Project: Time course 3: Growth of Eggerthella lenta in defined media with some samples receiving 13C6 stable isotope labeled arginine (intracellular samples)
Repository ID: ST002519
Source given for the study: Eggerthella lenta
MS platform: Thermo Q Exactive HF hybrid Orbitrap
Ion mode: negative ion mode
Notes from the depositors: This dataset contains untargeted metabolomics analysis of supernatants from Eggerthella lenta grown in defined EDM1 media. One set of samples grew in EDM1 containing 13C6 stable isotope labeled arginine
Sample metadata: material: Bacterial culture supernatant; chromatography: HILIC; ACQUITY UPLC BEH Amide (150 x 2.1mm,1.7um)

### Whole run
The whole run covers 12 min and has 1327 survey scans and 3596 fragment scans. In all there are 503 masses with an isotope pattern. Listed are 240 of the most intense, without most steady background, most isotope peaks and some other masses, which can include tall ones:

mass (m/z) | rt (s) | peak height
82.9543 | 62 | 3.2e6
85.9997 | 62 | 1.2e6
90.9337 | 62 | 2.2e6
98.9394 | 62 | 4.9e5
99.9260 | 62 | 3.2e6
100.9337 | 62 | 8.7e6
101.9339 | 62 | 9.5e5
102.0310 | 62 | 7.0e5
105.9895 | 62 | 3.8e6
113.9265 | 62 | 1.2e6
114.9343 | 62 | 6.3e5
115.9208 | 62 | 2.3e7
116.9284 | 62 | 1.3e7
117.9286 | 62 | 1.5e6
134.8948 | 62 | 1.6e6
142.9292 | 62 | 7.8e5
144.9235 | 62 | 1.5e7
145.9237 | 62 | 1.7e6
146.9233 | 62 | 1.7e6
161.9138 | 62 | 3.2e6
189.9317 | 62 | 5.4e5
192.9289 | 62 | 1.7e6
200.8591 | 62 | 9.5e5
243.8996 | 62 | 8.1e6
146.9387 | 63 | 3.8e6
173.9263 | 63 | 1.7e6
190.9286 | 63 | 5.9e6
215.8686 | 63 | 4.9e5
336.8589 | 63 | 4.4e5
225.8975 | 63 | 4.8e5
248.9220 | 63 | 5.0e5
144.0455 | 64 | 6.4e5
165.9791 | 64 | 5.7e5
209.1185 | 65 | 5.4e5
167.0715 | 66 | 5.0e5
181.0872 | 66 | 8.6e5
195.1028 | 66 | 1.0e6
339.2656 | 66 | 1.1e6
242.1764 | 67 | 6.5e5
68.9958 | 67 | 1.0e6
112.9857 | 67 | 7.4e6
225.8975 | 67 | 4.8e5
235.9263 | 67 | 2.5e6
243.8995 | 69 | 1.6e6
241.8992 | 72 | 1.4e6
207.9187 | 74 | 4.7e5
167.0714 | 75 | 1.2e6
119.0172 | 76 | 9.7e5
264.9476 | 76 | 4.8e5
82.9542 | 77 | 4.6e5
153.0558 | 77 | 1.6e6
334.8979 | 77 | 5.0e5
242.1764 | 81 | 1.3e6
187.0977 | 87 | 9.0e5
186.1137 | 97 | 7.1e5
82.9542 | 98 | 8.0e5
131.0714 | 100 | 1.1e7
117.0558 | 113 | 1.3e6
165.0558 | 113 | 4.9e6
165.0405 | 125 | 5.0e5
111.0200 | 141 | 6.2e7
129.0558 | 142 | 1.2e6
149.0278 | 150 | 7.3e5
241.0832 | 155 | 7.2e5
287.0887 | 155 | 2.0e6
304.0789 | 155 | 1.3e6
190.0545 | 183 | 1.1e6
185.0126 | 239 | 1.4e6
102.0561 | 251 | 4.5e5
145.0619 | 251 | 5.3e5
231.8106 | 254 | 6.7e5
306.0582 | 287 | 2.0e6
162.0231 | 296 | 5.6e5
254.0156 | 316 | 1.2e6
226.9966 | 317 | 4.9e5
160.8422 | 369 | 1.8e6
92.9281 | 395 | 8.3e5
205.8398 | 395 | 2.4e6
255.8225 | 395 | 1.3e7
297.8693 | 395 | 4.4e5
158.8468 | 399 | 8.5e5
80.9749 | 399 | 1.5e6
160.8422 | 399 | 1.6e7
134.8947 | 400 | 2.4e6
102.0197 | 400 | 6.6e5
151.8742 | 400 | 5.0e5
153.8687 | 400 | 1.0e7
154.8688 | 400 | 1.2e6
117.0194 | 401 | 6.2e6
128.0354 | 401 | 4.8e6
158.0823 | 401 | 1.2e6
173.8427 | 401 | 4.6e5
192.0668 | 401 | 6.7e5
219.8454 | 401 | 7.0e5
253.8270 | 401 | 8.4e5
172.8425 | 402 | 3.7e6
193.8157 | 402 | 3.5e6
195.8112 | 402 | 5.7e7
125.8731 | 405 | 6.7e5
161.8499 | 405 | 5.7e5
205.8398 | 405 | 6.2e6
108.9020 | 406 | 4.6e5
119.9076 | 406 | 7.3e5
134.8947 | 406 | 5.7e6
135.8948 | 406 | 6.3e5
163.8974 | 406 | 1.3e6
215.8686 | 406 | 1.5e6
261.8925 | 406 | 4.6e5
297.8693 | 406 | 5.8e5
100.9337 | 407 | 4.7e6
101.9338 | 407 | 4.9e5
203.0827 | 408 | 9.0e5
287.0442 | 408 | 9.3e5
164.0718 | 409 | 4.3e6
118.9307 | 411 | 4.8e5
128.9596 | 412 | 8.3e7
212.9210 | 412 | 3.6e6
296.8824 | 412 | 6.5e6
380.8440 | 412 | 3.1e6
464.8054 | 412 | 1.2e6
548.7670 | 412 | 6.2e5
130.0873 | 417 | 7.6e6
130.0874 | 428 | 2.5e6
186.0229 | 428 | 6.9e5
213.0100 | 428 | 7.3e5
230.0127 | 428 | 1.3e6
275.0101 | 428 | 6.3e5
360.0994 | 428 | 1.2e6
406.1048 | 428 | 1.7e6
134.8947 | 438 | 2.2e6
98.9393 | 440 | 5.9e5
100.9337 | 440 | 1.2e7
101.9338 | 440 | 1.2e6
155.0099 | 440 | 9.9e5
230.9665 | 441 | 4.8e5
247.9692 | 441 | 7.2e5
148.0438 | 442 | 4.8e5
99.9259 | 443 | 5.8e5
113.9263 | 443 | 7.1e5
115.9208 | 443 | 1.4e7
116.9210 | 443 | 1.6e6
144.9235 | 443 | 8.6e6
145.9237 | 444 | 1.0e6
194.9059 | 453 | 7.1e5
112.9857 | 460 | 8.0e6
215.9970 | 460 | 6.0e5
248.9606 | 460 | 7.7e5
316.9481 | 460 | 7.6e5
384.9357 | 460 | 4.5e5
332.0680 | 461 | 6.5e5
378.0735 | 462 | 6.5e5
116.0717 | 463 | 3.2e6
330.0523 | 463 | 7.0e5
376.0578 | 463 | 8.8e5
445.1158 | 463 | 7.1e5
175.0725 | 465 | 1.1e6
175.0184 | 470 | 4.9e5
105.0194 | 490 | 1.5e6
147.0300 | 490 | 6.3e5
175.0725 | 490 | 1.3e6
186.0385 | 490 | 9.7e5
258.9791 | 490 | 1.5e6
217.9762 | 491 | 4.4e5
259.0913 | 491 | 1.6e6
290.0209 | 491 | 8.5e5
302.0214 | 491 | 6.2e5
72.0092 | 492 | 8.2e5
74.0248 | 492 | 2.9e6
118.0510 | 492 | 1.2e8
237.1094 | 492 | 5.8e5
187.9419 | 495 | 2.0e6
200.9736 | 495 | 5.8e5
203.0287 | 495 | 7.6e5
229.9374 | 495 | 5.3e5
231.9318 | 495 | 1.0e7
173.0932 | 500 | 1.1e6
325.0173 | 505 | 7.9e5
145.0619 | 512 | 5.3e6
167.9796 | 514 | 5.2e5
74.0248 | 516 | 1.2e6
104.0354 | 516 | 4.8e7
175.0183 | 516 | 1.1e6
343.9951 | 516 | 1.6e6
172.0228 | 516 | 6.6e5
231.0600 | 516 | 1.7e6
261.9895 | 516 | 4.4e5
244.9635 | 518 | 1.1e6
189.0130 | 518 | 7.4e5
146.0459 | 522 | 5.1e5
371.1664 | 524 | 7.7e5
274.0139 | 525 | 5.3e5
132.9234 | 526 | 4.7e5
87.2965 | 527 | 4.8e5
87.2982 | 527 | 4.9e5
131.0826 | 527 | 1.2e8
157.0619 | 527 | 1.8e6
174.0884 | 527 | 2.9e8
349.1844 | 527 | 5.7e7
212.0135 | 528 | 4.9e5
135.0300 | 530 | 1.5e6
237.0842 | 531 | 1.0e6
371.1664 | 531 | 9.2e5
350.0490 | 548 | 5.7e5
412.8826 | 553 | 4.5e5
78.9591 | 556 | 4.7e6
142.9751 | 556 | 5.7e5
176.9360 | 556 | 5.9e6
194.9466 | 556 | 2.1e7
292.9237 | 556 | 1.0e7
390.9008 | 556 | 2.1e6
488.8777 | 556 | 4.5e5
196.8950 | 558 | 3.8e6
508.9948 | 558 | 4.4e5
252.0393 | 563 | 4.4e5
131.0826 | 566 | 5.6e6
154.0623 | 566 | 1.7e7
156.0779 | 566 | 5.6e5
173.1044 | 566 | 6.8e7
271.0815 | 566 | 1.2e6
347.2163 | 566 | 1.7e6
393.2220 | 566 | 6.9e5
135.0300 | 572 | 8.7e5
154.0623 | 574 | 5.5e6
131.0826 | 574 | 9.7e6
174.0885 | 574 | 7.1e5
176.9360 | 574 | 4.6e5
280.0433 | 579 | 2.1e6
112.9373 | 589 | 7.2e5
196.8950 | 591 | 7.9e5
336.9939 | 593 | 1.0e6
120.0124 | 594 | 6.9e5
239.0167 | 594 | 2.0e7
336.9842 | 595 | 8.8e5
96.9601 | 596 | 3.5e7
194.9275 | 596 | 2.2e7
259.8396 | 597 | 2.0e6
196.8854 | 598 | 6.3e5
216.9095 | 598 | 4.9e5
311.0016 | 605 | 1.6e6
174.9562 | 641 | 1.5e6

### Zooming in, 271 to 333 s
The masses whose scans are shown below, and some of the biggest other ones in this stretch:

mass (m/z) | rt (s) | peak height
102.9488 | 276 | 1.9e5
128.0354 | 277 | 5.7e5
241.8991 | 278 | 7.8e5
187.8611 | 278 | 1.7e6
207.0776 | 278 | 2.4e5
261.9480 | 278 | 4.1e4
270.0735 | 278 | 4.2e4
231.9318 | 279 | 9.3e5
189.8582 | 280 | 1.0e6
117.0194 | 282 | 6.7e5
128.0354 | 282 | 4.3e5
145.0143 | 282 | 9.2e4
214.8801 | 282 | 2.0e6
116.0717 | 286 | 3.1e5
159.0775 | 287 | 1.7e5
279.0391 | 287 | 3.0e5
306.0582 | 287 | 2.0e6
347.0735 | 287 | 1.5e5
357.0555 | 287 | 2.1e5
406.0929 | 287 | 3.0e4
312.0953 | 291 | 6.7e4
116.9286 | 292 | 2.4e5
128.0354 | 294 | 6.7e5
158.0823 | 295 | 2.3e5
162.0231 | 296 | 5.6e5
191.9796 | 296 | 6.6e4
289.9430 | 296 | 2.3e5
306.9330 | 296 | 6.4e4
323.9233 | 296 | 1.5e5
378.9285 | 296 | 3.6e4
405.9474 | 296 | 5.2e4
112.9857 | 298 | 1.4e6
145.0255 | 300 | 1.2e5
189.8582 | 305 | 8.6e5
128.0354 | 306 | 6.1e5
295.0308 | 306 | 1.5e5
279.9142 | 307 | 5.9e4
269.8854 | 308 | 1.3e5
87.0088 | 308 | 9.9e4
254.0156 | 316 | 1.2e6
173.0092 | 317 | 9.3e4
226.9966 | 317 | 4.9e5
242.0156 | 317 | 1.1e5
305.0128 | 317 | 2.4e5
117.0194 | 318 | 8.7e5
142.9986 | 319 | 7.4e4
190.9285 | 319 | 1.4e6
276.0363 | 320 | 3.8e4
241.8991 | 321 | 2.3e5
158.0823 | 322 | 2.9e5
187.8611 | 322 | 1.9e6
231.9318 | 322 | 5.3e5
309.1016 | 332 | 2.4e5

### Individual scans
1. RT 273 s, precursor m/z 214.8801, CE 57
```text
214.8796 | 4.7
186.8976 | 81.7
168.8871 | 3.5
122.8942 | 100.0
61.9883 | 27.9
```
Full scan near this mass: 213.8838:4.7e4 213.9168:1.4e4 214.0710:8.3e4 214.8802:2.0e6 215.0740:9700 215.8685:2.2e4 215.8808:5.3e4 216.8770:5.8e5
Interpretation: Likely inorganic or metal-containing ion.

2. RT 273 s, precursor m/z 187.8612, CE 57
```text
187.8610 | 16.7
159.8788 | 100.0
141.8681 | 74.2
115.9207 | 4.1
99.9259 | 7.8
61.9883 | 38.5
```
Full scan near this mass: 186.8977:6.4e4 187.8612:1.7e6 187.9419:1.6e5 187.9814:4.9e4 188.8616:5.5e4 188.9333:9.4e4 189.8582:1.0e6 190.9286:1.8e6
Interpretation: Likely inorganic or metal-containing ion.

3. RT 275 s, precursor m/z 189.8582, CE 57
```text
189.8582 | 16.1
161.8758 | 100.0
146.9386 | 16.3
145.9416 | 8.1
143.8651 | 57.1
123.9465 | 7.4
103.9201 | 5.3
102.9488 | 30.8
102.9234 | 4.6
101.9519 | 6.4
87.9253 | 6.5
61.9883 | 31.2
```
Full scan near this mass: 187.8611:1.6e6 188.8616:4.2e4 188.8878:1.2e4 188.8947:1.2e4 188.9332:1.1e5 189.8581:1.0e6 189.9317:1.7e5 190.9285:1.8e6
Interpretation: Likely inorganic or metal-containing ion.

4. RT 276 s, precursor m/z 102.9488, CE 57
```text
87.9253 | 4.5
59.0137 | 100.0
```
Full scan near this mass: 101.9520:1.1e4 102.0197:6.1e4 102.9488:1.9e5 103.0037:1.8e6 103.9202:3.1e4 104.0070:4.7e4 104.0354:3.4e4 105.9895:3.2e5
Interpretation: Likely inorganic or metal-containing ion. This scan alone may not settle the call. The spectrum may be mixed.

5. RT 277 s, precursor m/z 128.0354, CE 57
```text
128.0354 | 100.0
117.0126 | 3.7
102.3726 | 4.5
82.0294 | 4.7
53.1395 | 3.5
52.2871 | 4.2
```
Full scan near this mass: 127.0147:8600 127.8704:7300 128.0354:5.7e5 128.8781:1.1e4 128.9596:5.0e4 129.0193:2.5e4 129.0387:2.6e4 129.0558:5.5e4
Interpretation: The ion is C5H6NO3-. This scan alone may not settle the call.

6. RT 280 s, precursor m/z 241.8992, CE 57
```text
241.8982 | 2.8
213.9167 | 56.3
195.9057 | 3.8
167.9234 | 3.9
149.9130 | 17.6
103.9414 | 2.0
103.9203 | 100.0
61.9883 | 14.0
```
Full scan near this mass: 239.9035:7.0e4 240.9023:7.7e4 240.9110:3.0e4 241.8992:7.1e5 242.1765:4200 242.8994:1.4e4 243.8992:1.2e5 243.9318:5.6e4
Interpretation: Likely inorganic or metal-containing ion.

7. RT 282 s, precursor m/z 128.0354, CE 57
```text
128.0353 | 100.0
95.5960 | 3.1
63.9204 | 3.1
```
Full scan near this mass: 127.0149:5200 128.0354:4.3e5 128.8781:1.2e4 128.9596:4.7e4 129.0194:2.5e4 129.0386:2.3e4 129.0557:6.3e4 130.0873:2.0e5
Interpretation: The ion is C5H6NO3-. This scan alone may not settle the call.

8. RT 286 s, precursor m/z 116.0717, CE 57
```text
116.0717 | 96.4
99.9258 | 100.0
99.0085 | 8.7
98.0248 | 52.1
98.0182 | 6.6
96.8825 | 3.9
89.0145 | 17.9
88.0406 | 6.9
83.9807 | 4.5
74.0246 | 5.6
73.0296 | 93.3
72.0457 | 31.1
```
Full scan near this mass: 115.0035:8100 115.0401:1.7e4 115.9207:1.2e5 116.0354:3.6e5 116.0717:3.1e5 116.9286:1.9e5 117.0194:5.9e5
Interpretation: Likely formula C5H11NO2 ([M-H]-, ion C5H10NO2-). The spectrum may be mixed.

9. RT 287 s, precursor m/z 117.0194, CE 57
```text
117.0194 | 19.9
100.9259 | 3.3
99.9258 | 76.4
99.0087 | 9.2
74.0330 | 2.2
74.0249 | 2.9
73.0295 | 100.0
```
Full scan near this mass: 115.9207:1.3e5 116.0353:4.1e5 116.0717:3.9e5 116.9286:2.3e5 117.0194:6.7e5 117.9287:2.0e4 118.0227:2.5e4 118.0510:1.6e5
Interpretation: [M-H]- of C4H6O4, probably Succinic acid, O=C(O)CCC(=O)O.
Peak assignments:
117.0194: precursor
99.0087: C4H3O3-
73.0295: C3H5O2-
Ranked candidates for C4H6O4 [M-H]-:
Succinic acid, O=C(O)CCC(=O)O, p=75%
other, p=25%

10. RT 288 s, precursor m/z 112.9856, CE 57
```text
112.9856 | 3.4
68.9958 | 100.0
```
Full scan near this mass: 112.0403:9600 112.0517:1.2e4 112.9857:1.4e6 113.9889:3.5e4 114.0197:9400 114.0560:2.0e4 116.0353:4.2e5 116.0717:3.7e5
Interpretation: [M-H]- of C2HF3O2; best candidate, uncertain: Trifluoroacetic acid, O=C(O)C(F)(F)F. Likely class: Carboxylic acids and derivatives. This scan alone may not settle the call.
Peak assignments:
112.9856: precursor
68.9958: CF3-
Ranked candidates for C2HF3O2 [M-H]-:
Trifluoroacetic acid, O=C(O)C(F)(F)F, p=55%
2,2-difluoro-2-hydroxyacetyl fluoride, O=C(F)C(O)(F)F, p=5%
difluoromethyl carbonofluoridate, O=C(F)OC(F)F, p=4%
other, p=36%

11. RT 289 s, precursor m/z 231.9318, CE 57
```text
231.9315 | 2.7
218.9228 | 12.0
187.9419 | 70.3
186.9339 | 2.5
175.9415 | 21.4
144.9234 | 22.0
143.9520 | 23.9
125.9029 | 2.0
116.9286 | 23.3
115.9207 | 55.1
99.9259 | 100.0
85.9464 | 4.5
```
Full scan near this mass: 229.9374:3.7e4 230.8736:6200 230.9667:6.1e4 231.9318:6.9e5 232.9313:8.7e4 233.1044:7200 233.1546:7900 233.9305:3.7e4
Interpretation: Likely inorganic or metal-containing ion.

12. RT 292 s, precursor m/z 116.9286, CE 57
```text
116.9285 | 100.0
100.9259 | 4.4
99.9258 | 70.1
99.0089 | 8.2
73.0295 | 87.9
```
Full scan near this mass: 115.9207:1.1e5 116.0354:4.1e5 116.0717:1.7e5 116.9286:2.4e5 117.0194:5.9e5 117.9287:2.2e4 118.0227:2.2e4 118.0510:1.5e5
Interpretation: No confident formula. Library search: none. The spectrum may be mixed.

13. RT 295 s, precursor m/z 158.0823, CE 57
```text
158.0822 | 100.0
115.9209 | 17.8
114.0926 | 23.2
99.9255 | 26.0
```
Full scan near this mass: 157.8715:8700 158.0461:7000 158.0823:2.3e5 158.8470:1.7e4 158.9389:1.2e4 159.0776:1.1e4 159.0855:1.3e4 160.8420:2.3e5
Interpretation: Likely formula C7H13NO3 ([M-H]-, ion C7H12NO3-).

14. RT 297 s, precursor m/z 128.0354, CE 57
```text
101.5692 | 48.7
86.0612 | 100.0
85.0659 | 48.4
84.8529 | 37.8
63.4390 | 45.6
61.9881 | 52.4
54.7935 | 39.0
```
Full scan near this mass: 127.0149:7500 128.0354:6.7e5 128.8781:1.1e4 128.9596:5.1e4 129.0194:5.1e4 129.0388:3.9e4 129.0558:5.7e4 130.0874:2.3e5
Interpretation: The ion is C5H6NO3-. Much of the strong signal is not assigned to this ion.

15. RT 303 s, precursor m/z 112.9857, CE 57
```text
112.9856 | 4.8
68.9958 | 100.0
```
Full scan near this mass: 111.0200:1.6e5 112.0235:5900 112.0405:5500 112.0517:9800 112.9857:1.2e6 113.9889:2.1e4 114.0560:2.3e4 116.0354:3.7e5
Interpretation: [M-H]- of C2HF3O2, probably Trifluoroacetic acid, O=C(O)C(F)(F)F. This scan alone may not settle the call.
Peak assignments:
112.9856: precursor
68.9958: CF3-
Ranked candidates for C2HF3O2 [M-H]-:
Trifluoroacetic acid, O=C(O)C(F)(F)F, p=76%
other, p=24%

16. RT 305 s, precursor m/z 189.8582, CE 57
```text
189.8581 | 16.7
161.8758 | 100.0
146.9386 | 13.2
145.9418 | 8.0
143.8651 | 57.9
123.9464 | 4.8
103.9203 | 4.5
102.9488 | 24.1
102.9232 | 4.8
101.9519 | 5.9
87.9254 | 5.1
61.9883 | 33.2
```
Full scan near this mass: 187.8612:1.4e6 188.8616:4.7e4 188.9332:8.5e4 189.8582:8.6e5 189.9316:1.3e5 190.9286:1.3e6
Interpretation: Likely inorganic or metal-containing ion.

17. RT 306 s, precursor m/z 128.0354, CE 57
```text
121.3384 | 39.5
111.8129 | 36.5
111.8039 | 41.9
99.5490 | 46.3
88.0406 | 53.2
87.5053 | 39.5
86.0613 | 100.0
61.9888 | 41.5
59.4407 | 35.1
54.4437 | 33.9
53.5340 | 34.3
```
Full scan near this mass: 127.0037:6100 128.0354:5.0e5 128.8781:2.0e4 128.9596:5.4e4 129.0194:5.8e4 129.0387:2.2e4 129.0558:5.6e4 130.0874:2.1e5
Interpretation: Tentative composition C5H6NO3-. Much of the strong signal is not assigned to this ion.

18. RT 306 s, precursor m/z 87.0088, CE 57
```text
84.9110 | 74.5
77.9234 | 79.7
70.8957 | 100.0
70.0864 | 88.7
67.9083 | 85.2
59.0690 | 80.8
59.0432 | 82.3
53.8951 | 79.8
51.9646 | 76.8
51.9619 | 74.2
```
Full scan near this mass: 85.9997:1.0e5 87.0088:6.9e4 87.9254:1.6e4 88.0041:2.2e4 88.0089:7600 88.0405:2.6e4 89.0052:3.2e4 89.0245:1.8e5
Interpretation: Tentative composition C3H3O3-. Much of the strong signal is not assigned to this ion.

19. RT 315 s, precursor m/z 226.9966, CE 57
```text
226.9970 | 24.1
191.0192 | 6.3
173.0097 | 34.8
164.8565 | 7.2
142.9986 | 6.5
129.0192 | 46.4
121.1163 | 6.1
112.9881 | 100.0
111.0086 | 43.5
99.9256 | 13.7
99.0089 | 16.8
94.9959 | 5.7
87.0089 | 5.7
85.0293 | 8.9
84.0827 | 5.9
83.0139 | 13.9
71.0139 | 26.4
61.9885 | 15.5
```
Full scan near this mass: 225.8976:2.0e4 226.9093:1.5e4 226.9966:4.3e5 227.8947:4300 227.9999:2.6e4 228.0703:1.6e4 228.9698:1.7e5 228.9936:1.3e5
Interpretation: Tentative composition C6H8ClO7-.
Peak assignments:
226.9970: precursor
191.0192: C6H7O7-
173.0097: C6H5O6-
142.9986: C5H3O5-
129.0192: C5H5O4-
112.9881: C4HO4-
111.0086: C5H3O3-
99.0089: C4H3O3-
87.0089: C3H3O3-
85.0293: C4H5O2-
83.0139: C4H3O2-
71.0139: C3H3O2-

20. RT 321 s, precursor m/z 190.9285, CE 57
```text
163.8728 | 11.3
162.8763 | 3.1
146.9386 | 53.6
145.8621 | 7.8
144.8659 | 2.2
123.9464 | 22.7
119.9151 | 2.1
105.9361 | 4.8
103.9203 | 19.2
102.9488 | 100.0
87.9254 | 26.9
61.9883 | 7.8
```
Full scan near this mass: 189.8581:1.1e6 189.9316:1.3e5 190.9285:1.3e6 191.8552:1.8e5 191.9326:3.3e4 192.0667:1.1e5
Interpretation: Likely inorganic or metal-containing ion.

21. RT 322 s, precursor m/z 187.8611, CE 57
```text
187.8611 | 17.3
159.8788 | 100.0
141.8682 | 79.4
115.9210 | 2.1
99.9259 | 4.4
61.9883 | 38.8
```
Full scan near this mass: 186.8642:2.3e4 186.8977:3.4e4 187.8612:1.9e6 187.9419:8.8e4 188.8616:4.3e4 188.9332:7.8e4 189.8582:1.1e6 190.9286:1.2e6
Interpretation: Likely inorganic or metal-containing ion.

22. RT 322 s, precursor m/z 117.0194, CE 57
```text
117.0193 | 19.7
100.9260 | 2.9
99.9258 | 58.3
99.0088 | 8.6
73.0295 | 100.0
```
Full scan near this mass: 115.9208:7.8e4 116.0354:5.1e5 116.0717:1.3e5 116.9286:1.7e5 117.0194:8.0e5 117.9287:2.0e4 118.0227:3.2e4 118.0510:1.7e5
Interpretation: [M-H]- of C4H6O4, probably Succinic acid, O=C(O)CCC(=O)O.
Peak assignments:
117.0193: precursor
99.0088: C4H3O3-
73.0295: C3H5O2-
Ranked candidates for C4H6O4 [M-H]-:
Succinic acid, O=C(O)CCC(=O)O, p=75%
other, p=25%

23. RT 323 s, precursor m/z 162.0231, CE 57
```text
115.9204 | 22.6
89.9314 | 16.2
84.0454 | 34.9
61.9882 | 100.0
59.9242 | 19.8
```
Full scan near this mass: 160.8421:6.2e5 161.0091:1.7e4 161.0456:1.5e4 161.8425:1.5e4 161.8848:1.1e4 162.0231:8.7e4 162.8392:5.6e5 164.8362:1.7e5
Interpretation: Tentative composition C5H8NO3S-.
Peak assignments:
84.0454: C4H6NO-

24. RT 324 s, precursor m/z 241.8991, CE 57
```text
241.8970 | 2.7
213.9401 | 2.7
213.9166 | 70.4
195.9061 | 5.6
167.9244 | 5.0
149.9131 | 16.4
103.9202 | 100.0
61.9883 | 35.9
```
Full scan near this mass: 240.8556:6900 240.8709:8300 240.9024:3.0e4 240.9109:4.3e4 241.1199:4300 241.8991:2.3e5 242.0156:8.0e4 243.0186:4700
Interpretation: Likely inorganic or metal-containing ion.

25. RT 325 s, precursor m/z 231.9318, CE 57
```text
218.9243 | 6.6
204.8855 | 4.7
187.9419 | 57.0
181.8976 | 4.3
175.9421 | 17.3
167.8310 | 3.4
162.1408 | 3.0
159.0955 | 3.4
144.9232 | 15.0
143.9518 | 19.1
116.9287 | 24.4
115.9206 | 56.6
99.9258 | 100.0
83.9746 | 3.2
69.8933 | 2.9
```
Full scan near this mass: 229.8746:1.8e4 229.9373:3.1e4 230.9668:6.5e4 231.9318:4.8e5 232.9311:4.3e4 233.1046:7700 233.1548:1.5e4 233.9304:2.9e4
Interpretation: Likely inorganic or metal-containing ion.

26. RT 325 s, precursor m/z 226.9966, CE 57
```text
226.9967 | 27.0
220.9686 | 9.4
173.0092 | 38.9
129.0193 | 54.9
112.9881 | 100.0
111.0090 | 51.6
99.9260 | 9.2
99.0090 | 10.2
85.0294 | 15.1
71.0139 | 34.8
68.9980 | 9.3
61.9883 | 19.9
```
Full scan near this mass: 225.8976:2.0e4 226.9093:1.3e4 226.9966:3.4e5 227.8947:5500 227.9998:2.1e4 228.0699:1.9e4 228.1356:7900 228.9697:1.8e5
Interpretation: Tentative composition C6H8ClO7-. This scan alone may not settle the call.
Peak assignments:
226.9967: precursor
173.0092: C6H5O6-
129.0193: C5H5O4-
112.9881: C4HO4-
111.0090: C5H3O3-
99.0090: C4H3O3-
85.0294: C4H5O2-
71.0139: C3H3O2-
68.9980: C3HO2-

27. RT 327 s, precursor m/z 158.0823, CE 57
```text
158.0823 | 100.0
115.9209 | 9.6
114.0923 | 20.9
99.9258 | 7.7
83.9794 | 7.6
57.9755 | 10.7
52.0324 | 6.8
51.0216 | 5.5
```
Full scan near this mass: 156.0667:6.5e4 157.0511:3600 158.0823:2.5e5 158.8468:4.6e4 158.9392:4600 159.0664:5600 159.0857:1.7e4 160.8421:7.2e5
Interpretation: Likely formula C7H13NO3 ([M-H]-, ion C7H12NO3-).

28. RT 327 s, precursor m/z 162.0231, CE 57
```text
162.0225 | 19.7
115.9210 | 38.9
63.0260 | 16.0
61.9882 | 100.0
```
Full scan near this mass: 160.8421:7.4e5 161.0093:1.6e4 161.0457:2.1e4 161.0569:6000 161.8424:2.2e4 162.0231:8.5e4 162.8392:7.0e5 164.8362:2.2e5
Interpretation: Tentative composition C5H8NO3S-.

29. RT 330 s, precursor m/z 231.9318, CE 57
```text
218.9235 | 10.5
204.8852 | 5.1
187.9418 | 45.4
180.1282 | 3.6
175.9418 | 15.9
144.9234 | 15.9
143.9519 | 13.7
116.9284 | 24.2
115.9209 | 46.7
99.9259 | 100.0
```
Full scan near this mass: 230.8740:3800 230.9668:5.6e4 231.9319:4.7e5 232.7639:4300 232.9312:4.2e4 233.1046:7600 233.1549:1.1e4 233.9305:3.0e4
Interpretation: Likely inorganic or metal-containing ion.

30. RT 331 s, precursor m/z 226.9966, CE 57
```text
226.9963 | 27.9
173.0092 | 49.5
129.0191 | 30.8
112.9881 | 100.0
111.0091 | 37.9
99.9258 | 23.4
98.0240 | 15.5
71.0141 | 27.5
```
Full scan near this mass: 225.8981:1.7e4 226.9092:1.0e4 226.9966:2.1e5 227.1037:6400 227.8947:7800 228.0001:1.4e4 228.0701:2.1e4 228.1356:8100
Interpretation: Losses from the precursor: H3PO4 to 129.0191. Formula candidates: C6H8ClO7-, score 0.44. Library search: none.

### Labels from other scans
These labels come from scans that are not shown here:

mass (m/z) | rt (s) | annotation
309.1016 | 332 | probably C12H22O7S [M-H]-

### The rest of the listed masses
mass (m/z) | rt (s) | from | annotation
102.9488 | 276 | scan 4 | probably an inorganic or metal-containing ion
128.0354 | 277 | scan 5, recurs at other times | probably C5H6NO3- (perhaps background, or a peak's tail)
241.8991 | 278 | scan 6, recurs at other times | probably an inorganic or metal-containing ion (perhaps background, or a peak's tail)
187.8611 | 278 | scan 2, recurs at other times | probably an inorganic or metal-containing ion (perhaps background, or a peak's tail)
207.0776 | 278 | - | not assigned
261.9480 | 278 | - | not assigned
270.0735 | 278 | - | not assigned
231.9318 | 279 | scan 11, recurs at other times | probably an inorganic or metal-containing ion (perhaps background, or a peak's tail)
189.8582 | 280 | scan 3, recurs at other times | probably an inorganic or metal-containing ion (perhaps background, or a peak's tail)
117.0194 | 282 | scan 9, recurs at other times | likely Succinic acid, C4H6O4 [M-H]- (perhaps background, or a peak's tail)
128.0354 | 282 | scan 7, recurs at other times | probably C5H6NO3- (perhaps background, or a peak's tail)
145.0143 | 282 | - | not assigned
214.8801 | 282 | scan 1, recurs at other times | probably an inorganic or metal-containing ion (perhaps background, or a peak's tail)
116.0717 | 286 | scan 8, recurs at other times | probably C5H11NO2 [M-H]- (the spectrum may be mixed) (perhaps background, or a peak's tail)
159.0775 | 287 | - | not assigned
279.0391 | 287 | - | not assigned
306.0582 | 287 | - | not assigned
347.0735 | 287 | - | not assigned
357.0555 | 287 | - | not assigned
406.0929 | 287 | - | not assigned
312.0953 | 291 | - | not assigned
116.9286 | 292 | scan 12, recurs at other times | not assigned (perhaps background, or a peak's tail)
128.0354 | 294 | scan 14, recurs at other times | probably C5H6NO3- (the spectrum may be mixed) (perhaps background, or a peak's tail)
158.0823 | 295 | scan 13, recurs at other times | probably C7H13NO3 [M-H]- (perhaps background, or a peak's tail)
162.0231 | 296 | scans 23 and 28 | tentatively C5H8NO3S-
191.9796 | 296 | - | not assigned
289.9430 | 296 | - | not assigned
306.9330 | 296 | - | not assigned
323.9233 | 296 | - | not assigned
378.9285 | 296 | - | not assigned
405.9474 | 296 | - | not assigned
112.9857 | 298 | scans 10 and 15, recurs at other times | likely Trifluoroacetic acid, C2HF3O2 [M-H]-, usually a lab contaminant (perhaps background, or a peak's tail)
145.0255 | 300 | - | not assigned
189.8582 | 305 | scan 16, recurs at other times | probably an inorganic or metal-containing ion (perhaps background, or a peak's tail)
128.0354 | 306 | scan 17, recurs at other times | tentatively C5H6NO3- (the spectrum may be mixed) (perhaps background, or a peak's tail)
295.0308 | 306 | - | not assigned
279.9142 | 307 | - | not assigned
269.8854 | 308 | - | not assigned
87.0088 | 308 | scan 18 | tentatively C3H3O3- (the spectrum may be mixed)
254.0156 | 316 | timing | probably [M+NO3]- of the molecule that gives 226.9966 (tentatively C6H8O7)
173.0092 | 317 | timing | probably [M-H-H2O]- of the molecule that gives 226.9966 (tentatively C6H8O7)
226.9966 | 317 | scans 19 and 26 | tentatively C6H8ClO7-, which with 254.0156, 305.0128 and 173.0092 fits [M+Cl]- of C6H8O7
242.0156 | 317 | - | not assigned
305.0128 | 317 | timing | probably [M+CF3COO]- of the molecule that gives 226.9966 (tentatively C6H8O7)
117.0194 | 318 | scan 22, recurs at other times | likely Succinic acid, C4H6O4 [M-H]- (perhaps background, or a peak's tail)
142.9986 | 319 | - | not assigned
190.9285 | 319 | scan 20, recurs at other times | probably an inorganic or metal-containing ion (perhaps background, or a peak's tail)
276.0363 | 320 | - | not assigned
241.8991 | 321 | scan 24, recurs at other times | probably an inorganic or metal-containing ion (perhaps background, or a peak's tail)
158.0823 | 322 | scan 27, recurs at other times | probably C7H13NO3 [M-H]- (perhaps background, or a peak's tail)
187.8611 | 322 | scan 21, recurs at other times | probably an inorganic or metal-containing ion (perhaps background, or a peak's tail)
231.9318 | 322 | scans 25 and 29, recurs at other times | probably an inorganic or metal-containing ion (perhaps background, or a peak's tail)

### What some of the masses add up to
- At 317 s, 4 masses probably come from one molecule, C6H8O7: 226.9966 [M+Cl]-, 254.0156 [M+NO3]-, 305.0128 [M+CF3COO]- and 173.0092 [M-H-H2O]-.